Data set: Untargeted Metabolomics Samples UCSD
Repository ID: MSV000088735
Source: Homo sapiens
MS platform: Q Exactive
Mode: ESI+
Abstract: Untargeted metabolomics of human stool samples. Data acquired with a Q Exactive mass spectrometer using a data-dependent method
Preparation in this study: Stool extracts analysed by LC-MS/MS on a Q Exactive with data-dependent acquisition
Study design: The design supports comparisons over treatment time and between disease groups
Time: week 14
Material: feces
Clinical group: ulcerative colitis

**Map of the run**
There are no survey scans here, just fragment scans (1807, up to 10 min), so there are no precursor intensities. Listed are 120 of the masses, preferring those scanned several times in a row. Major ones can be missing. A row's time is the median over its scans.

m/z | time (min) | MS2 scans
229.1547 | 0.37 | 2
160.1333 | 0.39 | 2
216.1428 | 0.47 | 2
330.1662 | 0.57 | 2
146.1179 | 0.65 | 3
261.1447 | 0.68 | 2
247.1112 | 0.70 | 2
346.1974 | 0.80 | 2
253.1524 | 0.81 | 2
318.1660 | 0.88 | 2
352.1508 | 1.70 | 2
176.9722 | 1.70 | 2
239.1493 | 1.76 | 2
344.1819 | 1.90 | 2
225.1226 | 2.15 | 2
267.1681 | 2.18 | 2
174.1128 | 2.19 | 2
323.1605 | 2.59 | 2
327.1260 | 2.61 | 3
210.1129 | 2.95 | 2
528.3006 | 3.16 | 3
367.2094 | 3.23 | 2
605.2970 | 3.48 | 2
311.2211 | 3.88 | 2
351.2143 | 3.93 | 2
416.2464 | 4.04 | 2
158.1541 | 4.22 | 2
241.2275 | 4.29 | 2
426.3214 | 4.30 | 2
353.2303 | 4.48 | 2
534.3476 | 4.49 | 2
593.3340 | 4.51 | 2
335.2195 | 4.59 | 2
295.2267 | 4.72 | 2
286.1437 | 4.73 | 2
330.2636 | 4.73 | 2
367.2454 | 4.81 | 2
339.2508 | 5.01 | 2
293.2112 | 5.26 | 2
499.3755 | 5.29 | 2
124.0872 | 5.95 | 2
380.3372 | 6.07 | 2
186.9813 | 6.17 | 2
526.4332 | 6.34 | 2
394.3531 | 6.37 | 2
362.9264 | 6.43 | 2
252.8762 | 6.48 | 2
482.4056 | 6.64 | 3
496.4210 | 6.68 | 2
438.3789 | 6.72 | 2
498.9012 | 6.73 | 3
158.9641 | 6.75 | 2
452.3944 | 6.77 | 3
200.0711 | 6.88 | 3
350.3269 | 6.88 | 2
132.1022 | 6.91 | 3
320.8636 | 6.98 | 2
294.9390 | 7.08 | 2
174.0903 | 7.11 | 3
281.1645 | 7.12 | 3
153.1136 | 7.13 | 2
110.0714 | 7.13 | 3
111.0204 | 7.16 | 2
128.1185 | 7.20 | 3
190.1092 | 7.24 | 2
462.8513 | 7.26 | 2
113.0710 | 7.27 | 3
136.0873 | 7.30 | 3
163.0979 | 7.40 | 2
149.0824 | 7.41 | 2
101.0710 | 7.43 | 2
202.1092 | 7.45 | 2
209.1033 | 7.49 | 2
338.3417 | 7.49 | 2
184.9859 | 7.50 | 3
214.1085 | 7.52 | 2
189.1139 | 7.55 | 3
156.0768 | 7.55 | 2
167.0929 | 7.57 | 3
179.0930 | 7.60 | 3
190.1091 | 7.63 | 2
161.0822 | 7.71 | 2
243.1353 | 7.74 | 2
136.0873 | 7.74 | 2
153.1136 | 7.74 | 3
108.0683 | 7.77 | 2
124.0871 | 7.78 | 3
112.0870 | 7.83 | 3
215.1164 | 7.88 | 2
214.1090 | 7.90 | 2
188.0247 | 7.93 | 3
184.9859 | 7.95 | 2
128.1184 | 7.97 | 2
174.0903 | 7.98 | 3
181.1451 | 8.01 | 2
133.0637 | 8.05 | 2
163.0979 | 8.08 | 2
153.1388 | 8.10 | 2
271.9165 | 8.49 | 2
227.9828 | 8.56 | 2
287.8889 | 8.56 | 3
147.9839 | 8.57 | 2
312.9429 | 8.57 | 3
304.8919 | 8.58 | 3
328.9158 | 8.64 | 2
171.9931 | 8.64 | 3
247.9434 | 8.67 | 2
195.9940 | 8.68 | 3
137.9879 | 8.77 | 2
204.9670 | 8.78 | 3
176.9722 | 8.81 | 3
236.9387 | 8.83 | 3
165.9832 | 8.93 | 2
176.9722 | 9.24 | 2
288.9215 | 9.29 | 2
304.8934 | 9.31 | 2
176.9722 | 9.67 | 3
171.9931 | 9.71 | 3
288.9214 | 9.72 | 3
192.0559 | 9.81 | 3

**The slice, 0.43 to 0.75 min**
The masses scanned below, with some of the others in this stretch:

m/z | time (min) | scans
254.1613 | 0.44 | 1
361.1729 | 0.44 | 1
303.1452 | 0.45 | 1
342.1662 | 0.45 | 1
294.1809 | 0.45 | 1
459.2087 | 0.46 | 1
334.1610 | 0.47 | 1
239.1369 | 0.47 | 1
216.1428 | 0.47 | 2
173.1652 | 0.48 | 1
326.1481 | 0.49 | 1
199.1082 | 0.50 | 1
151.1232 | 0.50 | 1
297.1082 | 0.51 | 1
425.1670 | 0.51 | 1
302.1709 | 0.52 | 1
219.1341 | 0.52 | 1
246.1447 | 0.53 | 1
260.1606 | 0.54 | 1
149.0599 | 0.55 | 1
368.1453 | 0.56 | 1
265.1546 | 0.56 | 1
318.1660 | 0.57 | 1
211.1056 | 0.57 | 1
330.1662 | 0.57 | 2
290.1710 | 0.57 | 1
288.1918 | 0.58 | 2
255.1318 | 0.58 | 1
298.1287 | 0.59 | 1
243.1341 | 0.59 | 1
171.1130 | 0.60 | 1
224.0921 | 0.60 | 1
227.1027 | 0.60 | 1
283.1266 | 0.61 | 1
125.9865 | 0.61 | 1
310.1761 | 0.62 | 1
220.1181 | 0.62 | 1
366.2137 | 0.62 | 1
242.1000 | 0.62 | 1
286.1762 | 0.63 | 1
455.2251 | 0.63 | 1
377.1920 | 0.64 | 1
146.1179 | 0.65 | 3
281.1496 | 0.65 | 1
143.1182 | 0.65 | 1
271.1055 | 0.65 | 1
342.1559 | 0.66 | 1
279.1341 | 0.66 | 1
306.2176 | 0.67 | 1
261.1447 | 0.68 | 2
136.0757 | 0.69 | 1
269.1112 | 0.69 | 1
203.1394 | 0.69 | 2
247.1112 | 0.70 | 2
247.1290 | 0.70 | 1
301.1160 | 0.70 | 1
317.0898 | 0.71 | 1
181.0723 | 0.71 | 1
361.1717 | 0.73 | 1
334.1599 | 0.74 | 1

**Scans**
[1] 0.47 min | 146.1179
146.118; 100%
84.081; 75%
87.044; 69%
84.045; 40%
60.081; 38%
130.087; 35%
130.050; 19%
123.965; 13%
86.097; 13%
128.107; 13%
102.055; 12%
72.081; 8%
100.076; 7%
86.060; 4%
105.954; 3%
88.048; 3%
The ion is C7H16NO2+.
Annotated peaks:
- 60.081 C3H10N+ (loss of C4H6O2)
- 72.081 C4H10N+ (loss of C3H6O2)
- 84.045 C4H6NO+
- 84.081 C5H10N+ (loss of C2H6O2)
- 86.060 C4H8NO+ (loss of C3H8O)
- 86.097 C5H12N+ (loss of C2H4O2)
- 87.044 C4H7O2+ (loss of C3H9N)
- 100.076 C5H10NO+ (loss of C2H6O)
- 102.055 C4H8NO2+ (loss of C3H8)
- 128.107 C7H14NO+ (loss of H2O)
- 130.087 C6H12NO2+ (loss of CH4)
- 146.118 C7H16NO2+ (precursor)

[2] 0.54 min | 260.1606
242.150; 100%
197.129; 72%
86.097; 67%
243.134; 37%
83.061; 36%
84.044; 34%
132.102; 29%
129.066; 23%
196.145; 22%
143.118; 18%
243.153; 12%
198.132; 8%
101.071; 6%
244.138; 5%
Ion C11H22N3O4+, likely [M+H]+ of C11H21N3O4; structure open. Class: Carboxylic acids and derivatives.
Chance of each structure for C11H21N3O4 [M+H]+:
- Gln-Ile, CCC(C)C(NC(=O)C(N)CCC(N)=O)C(=O)O, p=0.10
- Gln-Leu, CC(C)CC(NC(=O)C(N)CCC(N)=O)C(=O)O, p=0.06
- something else, p=0.84
Annotated peaks:
- 83.061 C4H7N2+
- 84.044 C4H6NO+
- 86.097 C5H12N+
- 101.071 C4H9N2O+
- 129.066 C5H9N2O2+
- 132.102 C6H14NO2+
- 143.118 C7H15N2O+
- 196.145 C10H18N3O+ (loss of CH2O2 + H2O)
- 197.129 C10H17N2O2+ (loss of CH5NO2)
- 242.150 C11H20N3O3+ (loss of H2O)
- 243.134 C11H19N2O4+ (loss of NH3)

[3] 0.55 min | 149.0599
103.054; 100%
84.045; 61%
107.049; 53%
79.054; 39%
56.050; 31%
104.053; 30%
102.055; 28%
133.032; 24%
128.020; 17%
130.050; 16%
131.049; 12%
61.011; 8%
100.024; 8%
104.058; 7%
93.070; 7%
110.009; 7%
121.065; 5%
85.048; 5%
Ion C9H9O2+, likely [M+H]+ of C9H8O2; structure open. Some main peaks are unassigned, so the spectrum may be mixed.

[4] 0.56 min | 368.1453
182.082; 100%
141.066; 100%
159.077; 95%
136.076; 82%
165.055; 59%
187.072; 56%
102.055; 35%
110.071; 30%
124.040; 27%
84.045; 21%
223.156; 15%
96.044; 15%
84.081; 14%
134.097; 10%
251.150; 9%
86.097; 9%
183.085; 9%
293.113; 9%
Ion C16H22N3O7+, likely [M+H]+ of C16H21N3O7; structure open.
Annotated peaks:
- 84.045 C4H6NO+
- 84.081 C5H10N+
- 86.097 C5H12N+
- 96.044 C5H6NO+
- 102.055 C4H8NO2+
- 110.071 C5H8N3+
- 124.040 C6H6NO2+
- 134.097 C9H12N+
- 136.076 C8H10NO+
- 141.066 C6H9N2O2+
- 159.077 C6H11N2O3+
- 165.055 C9H9O3+
- 182.082 C9H12NO3+
- 187.072 C7H11N2O4+
- 293.113 C14H17N2O5+ (loss of C2H5NO2)

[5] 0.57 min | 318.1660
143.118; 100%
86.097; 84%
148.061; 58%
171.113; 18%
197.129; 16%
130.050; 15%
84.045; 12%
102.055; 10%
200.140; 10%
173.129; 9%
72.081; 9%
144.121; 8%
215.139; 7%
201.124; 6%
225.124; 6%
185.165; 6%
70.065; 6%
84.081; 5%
Ion C13H24N3O6+, likely [M+H]+ of C13H23N3O6; structure open. Class: Polypeptides.
Annotated peaks:
- 70.065 C4H8N+
- 72.081 C4H10N+
- 84.045 C4H6NO+
- 84.081 C5H10N+
- 86.097 C5H12N+
- 102.055 C4H8NO2+
- 130.050 C5H8NO3+
- 143.118 C7H15N2O+
- 148.061 C5H10NO4+
- 171.113 C8H15N2O2+
- 173.129 C8H17N2O2+
- 185.165 C10H21N2O+
- 197.129 C10H17N2O2+
- 200.140 C9H18N3O2+
- 201.124 C9H17N2O3+
- 215.139 C10H19N2O3+
- 225.124 C11H17N2O3+ (loss of C2H7NO3)

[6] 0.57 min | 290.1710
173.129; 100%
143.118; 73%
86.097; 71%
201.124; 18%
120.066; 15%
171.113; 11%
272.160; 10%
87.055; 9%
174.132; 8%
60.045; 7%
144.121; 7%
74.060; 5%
Ion C12H24N3O5+, likely [M+H]+ of C12H23N3O5; structure open. Class: Carboxylic acids and derivatives.
Chance of each structure for C12H23N3O5 [M+H]+:
- Leu-Ser-Ala, CC(C)CC(N)C(=O)NC(CO)C(=O)NC(C)C(=O)O, p=0.08
- Ser-Leu-Ala, CC(C)CC(NC(=O)C(N)CO)C(=O)NC(C)C(=O)O, p=0.07
- Gly-Leu-Thr, CC(C)CC(NC(=O)CN)C(=O)NC(C(=O)O)C(C)O, p=0.06
- something else, p=0.79
Annotated peaks:
- 60.045 C2H6NO+
- 74.060 C3H8NO+
- 86.097 C5H12N+
- 87.055 C3H7N2O+
- 120.066 C4H10NO3+
- 143.118 C7H15N2O+
- 171.113 C8H15N2O2+
- 173.129 C8H17N2O2+
- 201.124 C9H17N2O3+ (loss of C3H7NO2)
- 272.160 C12H22N3O4+ (loss of H2O)

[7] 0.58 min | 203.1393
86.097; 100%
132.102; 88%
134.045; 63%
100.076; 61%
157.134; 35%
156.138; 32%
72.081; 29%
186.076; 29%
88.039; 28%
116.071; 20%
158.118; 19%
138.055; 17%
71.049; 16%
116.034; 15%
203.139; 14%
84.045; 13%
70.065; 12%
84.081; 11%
Ion C9H19N2O3+, likely [M+H]+ of C9H18N2O3; structure open. Class: Carboxylic acids and derivatives.
Chance of each structure for C9H18N2O3 [M+H]+:
- Ala-Leu, CC(C)CC(NC(=O)C(C)N)C(=O)O, p=0.11
- Ala-Ile, CCC(C)C(NC(=O)C(C)N)C(=O)O, p=0.08
- something else, p=0.81
Annotated peaks:
- 70.065 C4H8N+
- 71.049 C4H7O+
- 72.081 C4H10N+
- 84.045 C4H6NO+
- 84.081 C5H10N+
- 86.097 C5H12N+
- 88.039 C3H6NO2+
- 100.076 C5H10NO+
- 116.034 C4H6NO3+ (loss of C5H13N)
- 116.071 C5H10NO2+ (loss of C4H9NO)
- 132.102 C6H14NO2+ (loss of C3H5NO)
- 157.134 C8H17N2O+ (loss of CH2O2)
- 158.118 C8H16NO2+ (loss of CH3NO)
- 203.139 C9H19N2O3+ (precursor)

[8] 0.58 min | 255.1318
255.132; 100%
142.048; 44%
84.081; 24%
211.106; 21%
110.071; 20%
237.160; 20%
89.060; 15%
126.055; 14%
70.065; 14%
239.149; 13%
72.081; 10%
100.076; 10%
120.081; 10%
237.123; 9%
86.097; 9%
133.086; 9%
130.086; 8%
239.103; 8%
Ion C10H20N2NaO4+, likely [M+Na]+ of C10H20N2O4; structure open. Class: Carboxylic acids and derivatives.
Annotated peaks:
- 70.065 C4H8N+
- 72.081 C4H10N+
- 84.081 C5H10N+
- 86.097 C5H12N+
- 89.060 C4H9O2+
- 100.076 C5H10NO+
- 120.081 C8H10N+
- 126.055 C6H8NO2+
- 130.086 C6H12NO2+
- 133.086 C6H13O3+
- 142.048 C4H9NNaO3+
- 211.106 C8H16N2NaO3+ (loss of C2H4O)
- 255.132 C10H20N2NaO4+ (precursor)

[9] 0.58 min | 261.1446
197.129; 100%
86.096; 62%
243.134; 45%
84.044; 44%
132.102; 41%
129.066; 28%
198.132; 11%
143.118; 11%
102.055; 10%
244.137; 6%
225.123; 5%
Ion C11H21N2O5+, likely [M+H]+ of C11H20N2O5; structure open. Class: Carboxylic acids and derivatives.
Chance of each structure for C11H20N2O5 [M+H]+:
- glutamylisoleucine, CCC(C)C(NC(=O)C(N)CCC(=O)O)C(=O)O, p=0.43
- Glu-Leu, CC(C)CC(NC(=O)C(N)CCC(=O)O)C(=O)O, p=0.03
- gamma-Glu-Ile, CCC(C)C(NC(=O)CCC(N)C(=O)O)C(=O)O, p=0.03
- something else, p=0.51
Annotated peaks:
- 84.044 C4H6NO+
- 86.096 C5H12N+
- 102.055 C4H8NO2+
- 129.066 C5H9N2O2+
- 132.102 C6H14NO2+
- 143.118 C7H15N2O+
- 197.129 C10H17N2O2+ (loss of CH2O2 + H2O)
- 225.123 C11H17N2O3+ (loss of 2 H2O)
- 243.134 C11H19N2O4+ (loss of H2O)

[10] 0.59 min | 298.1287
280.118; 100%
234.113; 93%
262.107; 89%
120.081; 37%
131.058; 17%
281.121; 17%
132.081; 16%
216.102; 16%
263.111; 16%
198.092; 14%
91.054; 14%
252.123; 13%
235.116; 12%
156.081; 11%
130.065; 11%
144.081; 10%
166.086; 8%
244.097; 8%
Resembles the [M+H]+ spectrum of a known compound (O=CC(NC(Cc1ccccc1)C(=O)O)C(O)C(O)C(O)CO, m/z 328.1391); the precursor differs by -CH2O. 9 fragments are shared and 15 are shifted. Ion C14H20NO6+, neutral C14H19NO6. The formula is firmer than the structure.
Annotated peaks:
- 91.054 C7H7+
- 120.081 C8H10N+
- 130.065 C9H8N+
- 132.081 C9H10N+
- 144.081 C10H10N+
- 156.081 C11H10N+
- 166.086 C9H12NO2+
- 198.092 C13H12NO+
- 216.102 C13H14NO2+
- 234.113 C13H16NO3+ (loss of CH2O2 + H2O)
- 244.097 C14H14NO3+ (loss of 3 H2O)
- 252.123 C13H18NO4+ (loss of CH2O2)
- 262.107 C14H16NO4+ (loss of 2 H2O)
- 280.118 C14H18NO5+ (loss of H2O)

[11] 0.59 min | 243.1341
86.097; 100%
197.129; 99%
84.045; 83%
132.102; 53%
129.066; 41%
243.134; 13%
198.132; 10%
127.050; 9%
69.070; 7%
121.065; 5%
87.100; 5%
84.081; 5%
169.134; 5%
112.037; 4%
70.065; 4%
Appears at about the same time as scan 2, and the two masses fit one molecule, C11H21N3O4, as [M+H]+ there and [M+H-NH3]+ here. The ion is then C11H19N2O4+.
Annotated peaks:
- 69.070 C5H9+
- 70.065 C4H8N+
- 84.045 C4H6NO+
- 84.081 C5H10N+
- 86.097 C5H12N+
- 129.066 C5H9N2O2+
- 132.102 C6H14NO2+
- 169.134 C9H17N2O+ (loss of C2H2O3)
- 197.129 C10H17N2O2+ (loss of CH2O2)
- 243.134 C11H19N2O4+ (precursor)

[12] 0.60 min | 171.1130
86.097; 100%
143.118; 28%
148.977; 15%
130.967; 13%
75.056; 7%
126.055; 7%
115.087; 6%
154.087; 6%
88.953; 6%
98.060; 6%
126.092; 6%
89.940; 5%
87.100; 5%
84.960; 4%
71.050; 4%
The ion is C8H15N2O2+. May be an in-source fragment.
Annotated peaks:
- 71.050 C4H7O+
- 75.056 C2H7N2O+ (loss of C6H8O)
- 86.097 C5H12N+ (loss of C3H3NO2)
- 98.060 C5H8NO+ (loss of C3H7NO)
- 115.087 C5H11N2O+ (loss of C3H4O)
- 126.055 C6H8NO2+ (loss of C2H7N)
- 126.092 C7H12NO+ (loss of CH3NO)
- 143.118 C7H15N2O+ (loss of CO)
- 154.087 C8H12NO2+ (loss of NH3)

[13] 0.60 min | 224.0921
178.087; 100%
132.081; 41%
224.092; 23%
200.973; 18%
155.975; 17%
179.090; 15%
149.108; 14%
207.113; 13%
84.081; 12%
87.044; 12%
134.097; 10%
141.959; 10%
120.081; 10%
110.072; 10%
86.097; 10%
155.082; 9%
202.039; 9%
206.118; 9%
Ion C11H14NO4+, likely [M+H]+ of C11H13NO4; structure open.
Annotated peaks:
- 84.081 C5H10N+
- 87.044 C4H7O2+
- 120.081 C8H10N+
- 132.081 C9H10N+ (loss of C2H4O4)
- 134.097 C9H12N+ (loss of C2H2O4)
- 178.087 C10H12NO2+ (loss of CH2O2)
- 224.092 C11H14NO4+ (precursor)

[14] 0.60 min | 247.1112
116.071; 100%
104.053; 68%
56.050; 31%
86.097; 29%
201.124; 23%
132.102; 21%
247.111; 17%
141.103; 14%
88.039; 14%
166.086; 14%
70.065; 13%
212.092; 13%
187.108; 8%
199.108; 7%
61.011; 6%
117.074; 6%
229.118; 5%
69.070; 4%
Likely Methionylproline, CSCCC(N)C(=O)N1CCCC1C(=O)O or a close isomer (C10H18N2O3S, [M+H]+). Class: Carboxylic acids and derivatives.
Annotated peaks:
- 56.050 C3H6N+
- 61.011 C2H5S+
- 69.070 C5H9+
- 70.065 C4H8N+
- 86.097 C5H12N+
- 88.039 C3H6NO2+
- 104.053 C4H10NS+
- 116.071 C5H10NO2+
- 132.102 C6H14NO2+
- 141.103 C7H13N2O+
- 166.086 C9H12NO2+
- 187.108 C8H15N2O3+ (loss of C2H4S)
- 199.108 C9H15N2O3+ (loss of CH4S)
- 201.124 C9H17N2O3+ (loss of CH2S)
- 247.111 C10H19N2O3S+ (precursor)

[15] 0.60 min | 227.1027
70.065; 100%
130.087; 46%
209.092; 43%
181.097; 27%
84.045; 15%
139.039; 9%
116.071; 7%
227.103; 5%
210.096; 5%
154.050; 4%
[M+H]+ of C10H14N2O4; a weak lead is Cyclo(Pro-Glu), O=C(O)CCC1NC(=O)C2CCCN2C1=O or something close to it. Class: Carboxylic acids and derivatives.
Annotated peaks:
- 70.065 C4H8N+
- 84.045 C4H6NO+
- 116.071 C5H10NO2+
- 130.087 C6H12NO2+ (loss of C4H3NO2)
- 139.039 C7H7O3+ (loss of C3H8N2O)
- 154.050 C7H8NO3+ (loss of C3H7NO)
- 181.097 C9H13N2O2+ (loss of CH2O2)
- 209.092 C10H13N2O3+ (loss of H2O)
- 227.103 C10H15N2O4+ (precursor)

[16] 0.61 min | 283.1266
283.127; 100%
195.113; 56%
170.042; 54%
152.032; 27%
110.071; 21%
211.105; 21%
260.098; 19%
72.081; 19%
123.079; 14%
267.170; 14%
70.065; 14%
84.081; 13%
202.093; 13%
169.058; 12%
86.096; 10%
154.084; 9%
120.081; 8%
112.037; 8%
Comes out with scan 9, and together they fit one molecule, C11H20N2O5, as [M+H]+ there and [M+Na]+ here. So this ion is probably C11H20N2NaO5+.
Annotated peaks:
- 70.065 C4H8N+
- 72.081 C4H10N+
- 84.081 C5H10N+
- 86.096 C5H12N+
- 112.037 C3H7NNaO2+
- 120.081 C8H10N+
- 123.079 C6H12NaO+
- 152.032 C5H7NNaO3+
- 154.084 C6H13NNaO2+
- 169.058 C5H10N2NaO3+
- 170.042 C5H9NNaO4+
- 195.113 C10H15N2O2+
- 211.105 C8H16N2NaO3+ (loss of C3H4O2)
- 283.127 C11H20N2NaO5+ (precursor)

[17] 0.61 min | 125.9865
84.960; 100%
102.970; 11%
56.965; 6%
Likely calcium adduct ion: CaC3H4NO2+.

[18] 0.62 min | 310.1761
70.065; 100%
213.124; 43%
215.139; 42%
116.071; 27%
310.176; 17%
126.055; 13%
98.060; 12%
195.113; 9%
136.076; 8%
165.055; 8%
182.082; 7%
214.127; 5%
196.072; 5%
Likely Pro-Pro-Pro, O=C(O)C1CCCN1C(=O)C1CCCN1C(=O)C1CCCN1 or a close isomer (C15H23N3O4, [M+H]+). Class: Polypeptides.
Annotated peaks:
- 70.065 C4H8N+
- 98.060 C5H8NO+
- 116.071 C5H10NO2+
- 126.055 C6H8NO2+
- 136.076 C8H10NO+
- 165.055 C9H9O3+
- 182.082 C9H12NO3+
- 195.113 C10H15N2O2+
- 196.072 C8H10N3O3+
- 213.124 C10H17N2O3+ (loss of C5H7NO)
- 215.139 C10H19N2O3+ (loss of C5H5NO)
- 310.176 C15H24N3O4+ (precursor)

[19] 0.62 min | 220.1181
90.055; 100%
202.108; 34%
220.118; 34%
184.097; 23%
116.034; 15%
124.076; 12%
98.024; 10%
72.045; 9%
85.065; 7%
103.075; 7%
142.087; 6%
Level 2: pantothenic acid | C9H17NO5 | [M+H]+ | CC(C)(CO)C(O)C(=O)NCCC(=O)O.
Annotated peaks:
- 72.045 C3H6NO+
- 85.065 C5H9O+
- 90.055 C3H8NO2+
- 98.024 C4H4NO2+
- 103.075 C5H11O2+ from *C(O)C(C)(C)CO
- 116.034 C4H6NO3+ from *C(=O)NCCC(=O)O
- 124.076 C7H10NO+
- 142.087 C7H12NO2+ (loss of C2H6O3)
- 184.097 C9H14NO3+ (loss of 2 H2O)
- 202.108 C9H16NO4+ (loss of H2O)
- 220.118 C9H18NO5+ (precursor)

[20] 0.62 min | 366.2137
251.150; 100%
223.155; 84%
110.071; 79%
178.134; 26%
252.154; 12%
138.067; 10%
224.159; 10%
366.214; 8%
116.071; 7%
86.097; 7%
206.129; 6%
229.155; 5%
Ion C17H28N5O4+, likely [M+H]+ of C17H27N5O4; structure open.
Chance of each structure for C17H27N5O4 [M+H]+:
- CC(C)CC(NC(=O)C(N)Cc1cnc[nH]1)C(=O)N1CCCC1C(=O)O, p=0.44
- CCC(C)C(NC(=O)C(N)Cc1cnc[nH]1)C(=O)N1CCCC1C(=O)O, p=0.16
- something else, p=0.40
Annotated peaks:
- 86.097 C5H12N+
- 110.071 C5H8N3+
- 116.071 C5H10NO2+
- 138.067 C6H8N3O+
- 178.134 C10H16N3+
- 206.129 C11H16N3O+
- 223.155 C11H19N4O+
- 229.155 C11H21N2O3+
- 251.150 C12H19N4O2+
- 366.214 C17H28N5O4+ (precursor)

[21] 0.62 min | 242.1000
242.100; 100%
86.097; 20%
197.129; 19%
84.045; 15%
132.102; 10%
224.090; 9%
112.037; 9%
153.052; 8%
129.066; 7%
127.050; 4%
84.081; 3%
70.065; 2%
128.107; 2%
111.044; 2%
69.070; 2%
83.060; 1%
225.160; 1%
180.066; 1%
Appears at about the same time as scan 19, and the two masses fit one molecule, C9H17NO5, as [M+H]+ there and [M+Na]+ here. [M+Na]+ of C9H17NO5; best candidate, uncertain: pantothenic acid, CC(C)(CO)C(O)C(=O)NCCC(=O)O.
Chance of each structure for C9H17NO5 [M+Na]+:
- pantothenic acid, CC(C)(CO)C(O)C(=O)NCCC(=O)O, p=0.60
- something else, p=0.40
Annotated peaks:
- 69.070 C5H9+
- 70.065 C4H8N+
- 84.045 C4H6NO+
- 84.081 C5H10N+
- 86.097 C5H12N+
- 111.044 C6H7O2+
- 112.037 C3H7NNaO2+
- 128.107 C7H14NO+
- 132.102 C6H14NO2+
- 153.052 C6H10NaO3+ (loss of C3H7NO2)
- 224.090 C9H15NNaO4+ (loss of H2O)
- 242.100 C9H17NNaO5+ (precursor)

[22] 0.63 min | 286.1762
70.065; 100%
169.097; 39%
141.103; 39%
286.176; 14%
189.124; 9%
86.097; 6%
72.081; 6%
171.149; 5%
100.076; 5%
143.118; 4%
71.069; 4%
[M+H]+ of C13H23N3O4; a weak lead is Ala-Pro-Val, CC(N)C(=O)N1CCCC1C(=O)NC(C(=O)O)C(C)C or something close to it.
Annotated peaks:
- 70.065 C4H8N+
- 72.081 C4H10N+
- 86.097 C5H12N+
- 100.076 C5H10NO+
- 141.103 C7H13N2O+
- 143.118 C7H15N2O+
- 169.097 C8H13N2O2+
- 171.149 C9H19N2O+
- 189.124 C8H17N2O3+ (loss of C5H7NO)
- 286.176 C13H24N3O4+ (precursor)

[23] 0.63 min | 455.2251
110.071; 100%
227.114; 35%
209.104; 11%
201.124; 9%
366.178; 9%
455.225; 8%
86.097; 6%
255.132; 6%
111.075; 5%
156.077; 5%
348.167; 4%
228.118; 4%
Ion C19H31N6O7+, likely [M+H]+ of C19H30N6O7; structure open. Class: Polypeptides.
Chance of each structure for C19H30N6O7 [M+H]+:
- CC(C)CC(NC(=O)C(N)CC(=O)O)C(=O)NC(Cc1cnc[nH]1)C(=O)NC(C)C(=O)O (in silico), p=0.09
- CCC(C)C(NC(=O)C(N)CC(=O)O)C(=O)NC(Cc1cnc[nH]1)C(=O)NC(C)C(=O)O (in silico), p=0.06
- something else, p=0.85
Annotated peaks:
- 86.097 C5H12N+
- 110.071 C5H8N3+
- 156.077 C6H10N3O2+
- 201.124 C9H17N2O3+
- 209.104 C9H13N4O2+
- 227.114 C9H15N4O3+
- 348.167 C16H22N5O4+
- 366.178 C16H24N5O5+ (loss of C3H7NO2)
- 455.225 C19H31N6O7+ (precursor)

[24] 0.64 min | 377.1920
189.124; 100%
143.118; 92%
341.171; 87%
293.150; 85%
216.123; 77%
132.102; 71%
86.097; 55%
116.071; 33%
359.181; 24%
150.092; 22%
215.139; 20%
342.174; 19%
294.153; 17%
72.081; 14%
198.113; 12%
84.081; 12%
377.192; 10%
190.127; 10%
Ion formula probably C16H29N2O8+.
Annotated peaks:
- 72.081 C4H10N+
- 84.081 C5H10N+
- 86.097 C5H12N+
- 116.071 C5H10NO2+
- 132.102 C6H14NO2+
- 143.118 C7H15N2O+
- 150.092 C9H12NO+
- 189.124 C8H17N2O3+
- 198.113 C10H16NO3+
- 215.139 C10H19N2O3+
- 216.123 C10H18NO4+
- 293.150 C15H21N2O4+
- 341.171 C16H25N2O6+ (loss of 2 H2O)
- 359.181 C16H27N2O7+ (loss of H2O)
- 377.192 C16H29N2O8+ (precursor)

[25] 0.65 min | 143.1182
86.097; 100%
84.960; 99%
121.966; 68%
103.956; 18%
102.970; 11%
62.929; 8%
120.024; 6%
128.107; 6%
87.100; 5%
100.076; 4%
Ion formula probably C7H15N2O+. Some main peaks are unassigned, so the spectrum may be mixed.

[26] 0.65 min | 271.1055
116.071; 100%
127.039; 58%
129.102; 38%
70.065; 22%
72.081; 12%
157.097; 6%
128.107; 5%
Comes out with scan 8, and the two masses fit one molecule, C10H20N2O4, as [M+Na]+ there and [M+K]+ here. From this scan alone: Small ions: 157.097 C7H13N2O2+, 129.102 C6H13N2O+, 128.107 C7H14NO+, 127.039 C6H7O3+, 116.071 C5H10NO2+, 72.081 C4H10N+, 70.065 C4H8N+. Commonly read as 70.065 (proline immonium), though other structures fit.

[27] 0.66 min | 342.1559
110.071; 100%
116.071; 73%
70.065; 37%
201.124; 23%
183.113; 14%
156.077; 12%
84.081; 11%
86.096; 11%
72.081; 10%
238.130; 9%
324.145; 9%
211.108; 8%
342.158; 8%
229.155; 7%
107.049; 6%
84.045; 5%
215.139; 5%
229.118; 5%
The ion is C17H20N5O3+. Class: Carboxylic acids and derivatives.
Annotated peaks:
- 70.065 C4H8N+
- 72.081 C4H10N+
- 84.045 C4H6NO+
- 84.081 C5H10N+
- 86.096 C5H12N+
- 107.049 C7H7O+
- 110.071 C5H8N3+
- 116.071 C5H10NO2+
- 156.077 C6H10N3O2+
- 183.113 C9H15N2O2+
- 211.108 C10H15N2O3+
- 238.130 C10H16N5O2+
- 324.145 C17H18N5O2+ (loss of H2O)
- 342.158 C17H20N5O3+ (precursor)

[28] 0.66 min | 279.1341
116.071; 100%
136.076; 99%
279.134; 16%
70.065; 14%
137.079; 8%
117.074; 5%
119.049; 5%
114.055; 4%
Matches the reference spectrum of tyrosyl-proline. Formula C14H18N2O4, ion [M+H]+, structure NC(Cc1ccc(O)cc1)C(=O)N1CCCC1C(=O)O. Belongs to Carboxylic acids and derivatives.
Annotated peaks:
- 70.065 C4H8N+ pyrrolinium (proline/pyrrolidine immonium)
- 114.055 C5H8NO2+ from *N1CCCC1C(=O)O
- 116.071 C5H10NO2+ from *N1CCCC1C(=O)O
- 119.049 C8H7O+
- 136.076 C8H10NO+ tyrosine immonium
- 279.134 C14H19N2O4+ (precursor)

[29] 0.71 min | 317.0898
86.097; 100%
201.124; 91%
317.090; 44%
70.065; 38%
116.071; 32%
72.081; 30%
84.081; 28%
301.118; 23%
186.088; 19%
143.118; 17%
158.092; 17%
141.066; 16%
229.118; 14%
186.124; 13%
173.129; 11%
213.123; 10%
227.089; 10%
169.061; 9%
Elutes with scan 28, and the two masses fit one molecule, C14H18N2O4, as [M+H]+ there and [M+K]+ here. Without that clue: Small ions: 173.129 C8H17N2O2+, 169.061 C7H9N2O3+, 158.092 C6H12N3O2+, 143.118 C7H15N2O+, 141.066 C6H9N2O2+, 116.071 C5H10NO2+, 86.097 C5H12N+, 84.081 C5H10N+, 72.081 C4H10N+, 70.065 C4H8N+. Commonly read as 86.097 (leucine or isoleucine immonium), 84.081 (lysine or pipecolate immonium), 70.065 (proline immonium), though other structures fit.

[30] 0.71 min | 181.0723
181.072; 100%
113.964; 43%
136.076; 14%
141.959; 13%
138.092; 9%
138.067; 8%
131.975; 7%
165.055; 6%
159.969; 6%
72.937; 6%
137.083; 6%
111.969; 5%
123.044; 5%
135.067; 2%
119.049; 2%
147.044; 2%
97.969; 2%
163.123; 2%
The ion is C7H9N4O2+.

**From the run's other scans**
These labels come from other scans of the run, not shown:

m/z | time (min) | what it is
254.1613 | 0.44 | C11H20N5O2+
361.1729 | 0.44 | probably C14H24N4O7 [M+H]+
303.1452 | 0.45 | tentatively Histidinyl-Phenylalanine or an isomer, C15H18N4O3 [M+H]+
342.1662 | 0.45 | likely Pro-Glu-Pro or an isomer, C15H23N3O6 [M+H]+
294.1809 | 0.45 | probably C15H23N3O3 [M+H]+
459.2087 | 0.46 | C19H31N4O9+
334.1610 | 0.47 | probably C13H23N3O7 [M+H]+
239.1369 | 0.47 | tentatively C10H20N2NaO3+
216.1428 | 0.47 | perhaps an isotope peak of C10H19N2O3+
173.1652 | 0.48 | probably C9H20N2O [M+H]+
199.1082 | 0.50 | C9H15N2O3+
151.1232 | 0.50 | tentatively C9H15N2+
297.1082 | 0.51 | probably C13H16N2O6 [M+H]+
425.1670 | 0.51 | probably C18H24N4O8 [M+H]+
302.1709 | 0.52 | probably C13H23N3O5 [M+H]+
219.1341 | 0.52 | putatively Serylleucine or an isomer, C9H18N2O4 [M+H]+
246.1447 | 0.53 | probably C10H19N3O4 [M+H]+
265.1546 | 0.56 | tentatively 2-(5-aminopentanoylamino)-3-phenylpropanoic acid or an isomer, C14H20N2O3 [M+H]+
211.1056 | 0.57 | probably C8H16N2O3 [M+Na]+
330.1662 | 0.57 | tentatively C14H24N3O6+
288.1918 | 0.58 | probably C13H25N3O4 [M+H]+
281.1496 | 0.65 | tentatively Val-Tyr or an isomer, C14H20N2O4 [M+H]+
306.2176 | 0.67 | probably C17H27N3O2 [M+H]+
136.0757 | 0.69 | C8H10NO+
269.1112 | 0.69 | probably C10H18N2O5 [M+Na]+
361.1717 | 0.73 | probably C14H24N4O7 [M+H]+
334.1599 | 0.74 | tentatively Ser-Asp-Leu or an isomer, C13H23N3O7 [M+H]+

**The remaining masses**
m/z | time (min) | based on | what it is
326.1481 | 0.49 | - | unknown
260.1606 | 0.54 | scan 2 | probably C11H21N3O4 [M+H]+
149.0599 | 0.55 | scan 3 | probably C9H8O2 [M+H]+ (the spectrum may be mixed)
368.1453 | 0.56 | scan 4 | probably C16H21N3O7 [M+H]+
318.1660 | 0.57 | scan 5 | probably C13H23N3O6 [M+H]+
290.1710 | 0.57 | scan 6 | probably C12H23N3O5 [M+H]+
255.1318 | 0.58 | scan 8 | probably C10H20N2O4 [M+Na]+
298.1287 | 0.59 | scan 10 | probably C14H19NO6 [M+H]+
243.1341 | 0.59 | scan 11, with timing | probably [M+H-NH3]+ of the molecule that gives 260.1606 (C11H21N3O4)
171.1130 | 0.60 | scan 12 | C8H15N2O2+
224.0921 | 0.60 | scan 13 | probably C11H13NO4 [M+H]+
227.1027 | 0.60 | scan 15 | tentatively Cyclo(Pro-Glu) or an isomer, C10H14N2O4 [M+H]+
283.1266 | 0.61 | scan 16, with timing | probably [M+Na]+ of the molecule that gives 261.1447 (C11H20N2O5)
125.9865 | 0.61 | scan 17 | probably a calcium adduct ion
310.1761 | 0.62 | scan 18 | likely Pro-Pro-Pro or an isomer, C15H23N3O4 [M+H]+
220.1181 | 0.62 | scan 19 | putatively pantothenic acid, C9H17NO5 [M+H]+
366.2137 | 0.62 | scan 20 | probably C17H27N5O4 [M+H]+
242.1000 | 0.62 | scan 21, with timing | probably [M+Na]+ of the molecule that gives 220.1181 (putatively pantothenic acid)
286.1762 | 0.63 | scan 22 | tentatively Ala-Pro-Val or an isomer, C13H23N3O4 [M+H]+
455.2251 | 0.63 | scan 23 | probably C19H30N6O7 [M+H]+
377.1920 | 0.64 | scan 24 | tentatively C16H29N2O8+
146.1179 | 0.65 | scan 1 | C7H16NO2+
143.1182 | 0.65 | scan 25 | tentatively C7H15N2O+ (the spectrum may be mixed)
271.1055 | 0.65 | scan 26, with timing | probably [M+K]+ of the molecule that gives 255.1318 (C10H20N2O4)
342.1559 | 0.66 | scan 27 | C17H20N5O3+
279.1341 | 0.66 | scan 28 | putatively tyrosyl-proline, C14H18N2O4 [M+H]+
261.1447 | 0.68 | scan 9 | probably C11H20N2O5 [M+H]+
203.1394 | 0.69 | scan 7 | probably C9H18N2O3 [M+H]+
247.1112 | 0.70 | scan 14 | likely Methionylproline or an isomer, C10H18N2O3S [M+H]+
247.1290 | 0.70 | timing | probably [M+H]+ of the molecule that gives 269.1112 (C10H18N2O5)
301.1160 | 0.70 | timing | probably [M+Na]+ of the molecule that gives 279.1341 (putatively tyrosyl-proline)
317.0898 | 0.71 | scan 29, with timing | probably [M+K]+ of the molecule that gives 279.1341 (putatively tyrosyl-proline)
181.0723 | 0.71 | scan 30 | probably C7H9N4O2+

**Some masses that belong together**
- At 0.54 min, 2 masses probably come from one molecule, C11H21N3O4: 260.1606 [M+H]+ and 243.1341 [M+H-NH3]+.
- At 0.58 min, 2 masses probably come from one molecule, C10H20N2O4: 255.1318 [M+Na]+ and 271.1055 [M+K]+.
- At 0.62 min, 2 masses probably come from one molecule, putatively pantothenic acid (C9H17NO5): 220.1181 [M+H]+ and 242.1000 [M+Na]+.
- At 0.66 min, 3 masses probably come from one molecule, putatively tyrosyl-proline (C14H18N2O4): 279.1341 [M+H]+, 301.1160 [M+Na]+ and 317.0898 [M+K]+.
- At 0.68 min, 2 masses probably come from one molecule, C11H20N2O5: 261.1447 [M+H]+ and 283.1266 [M+Na]+.
- At 0.69 min, 2 masses probably come from one molecule, C10H18N2O5: 269.1112 [M+Na]+ and 247.1290 [M+H]+.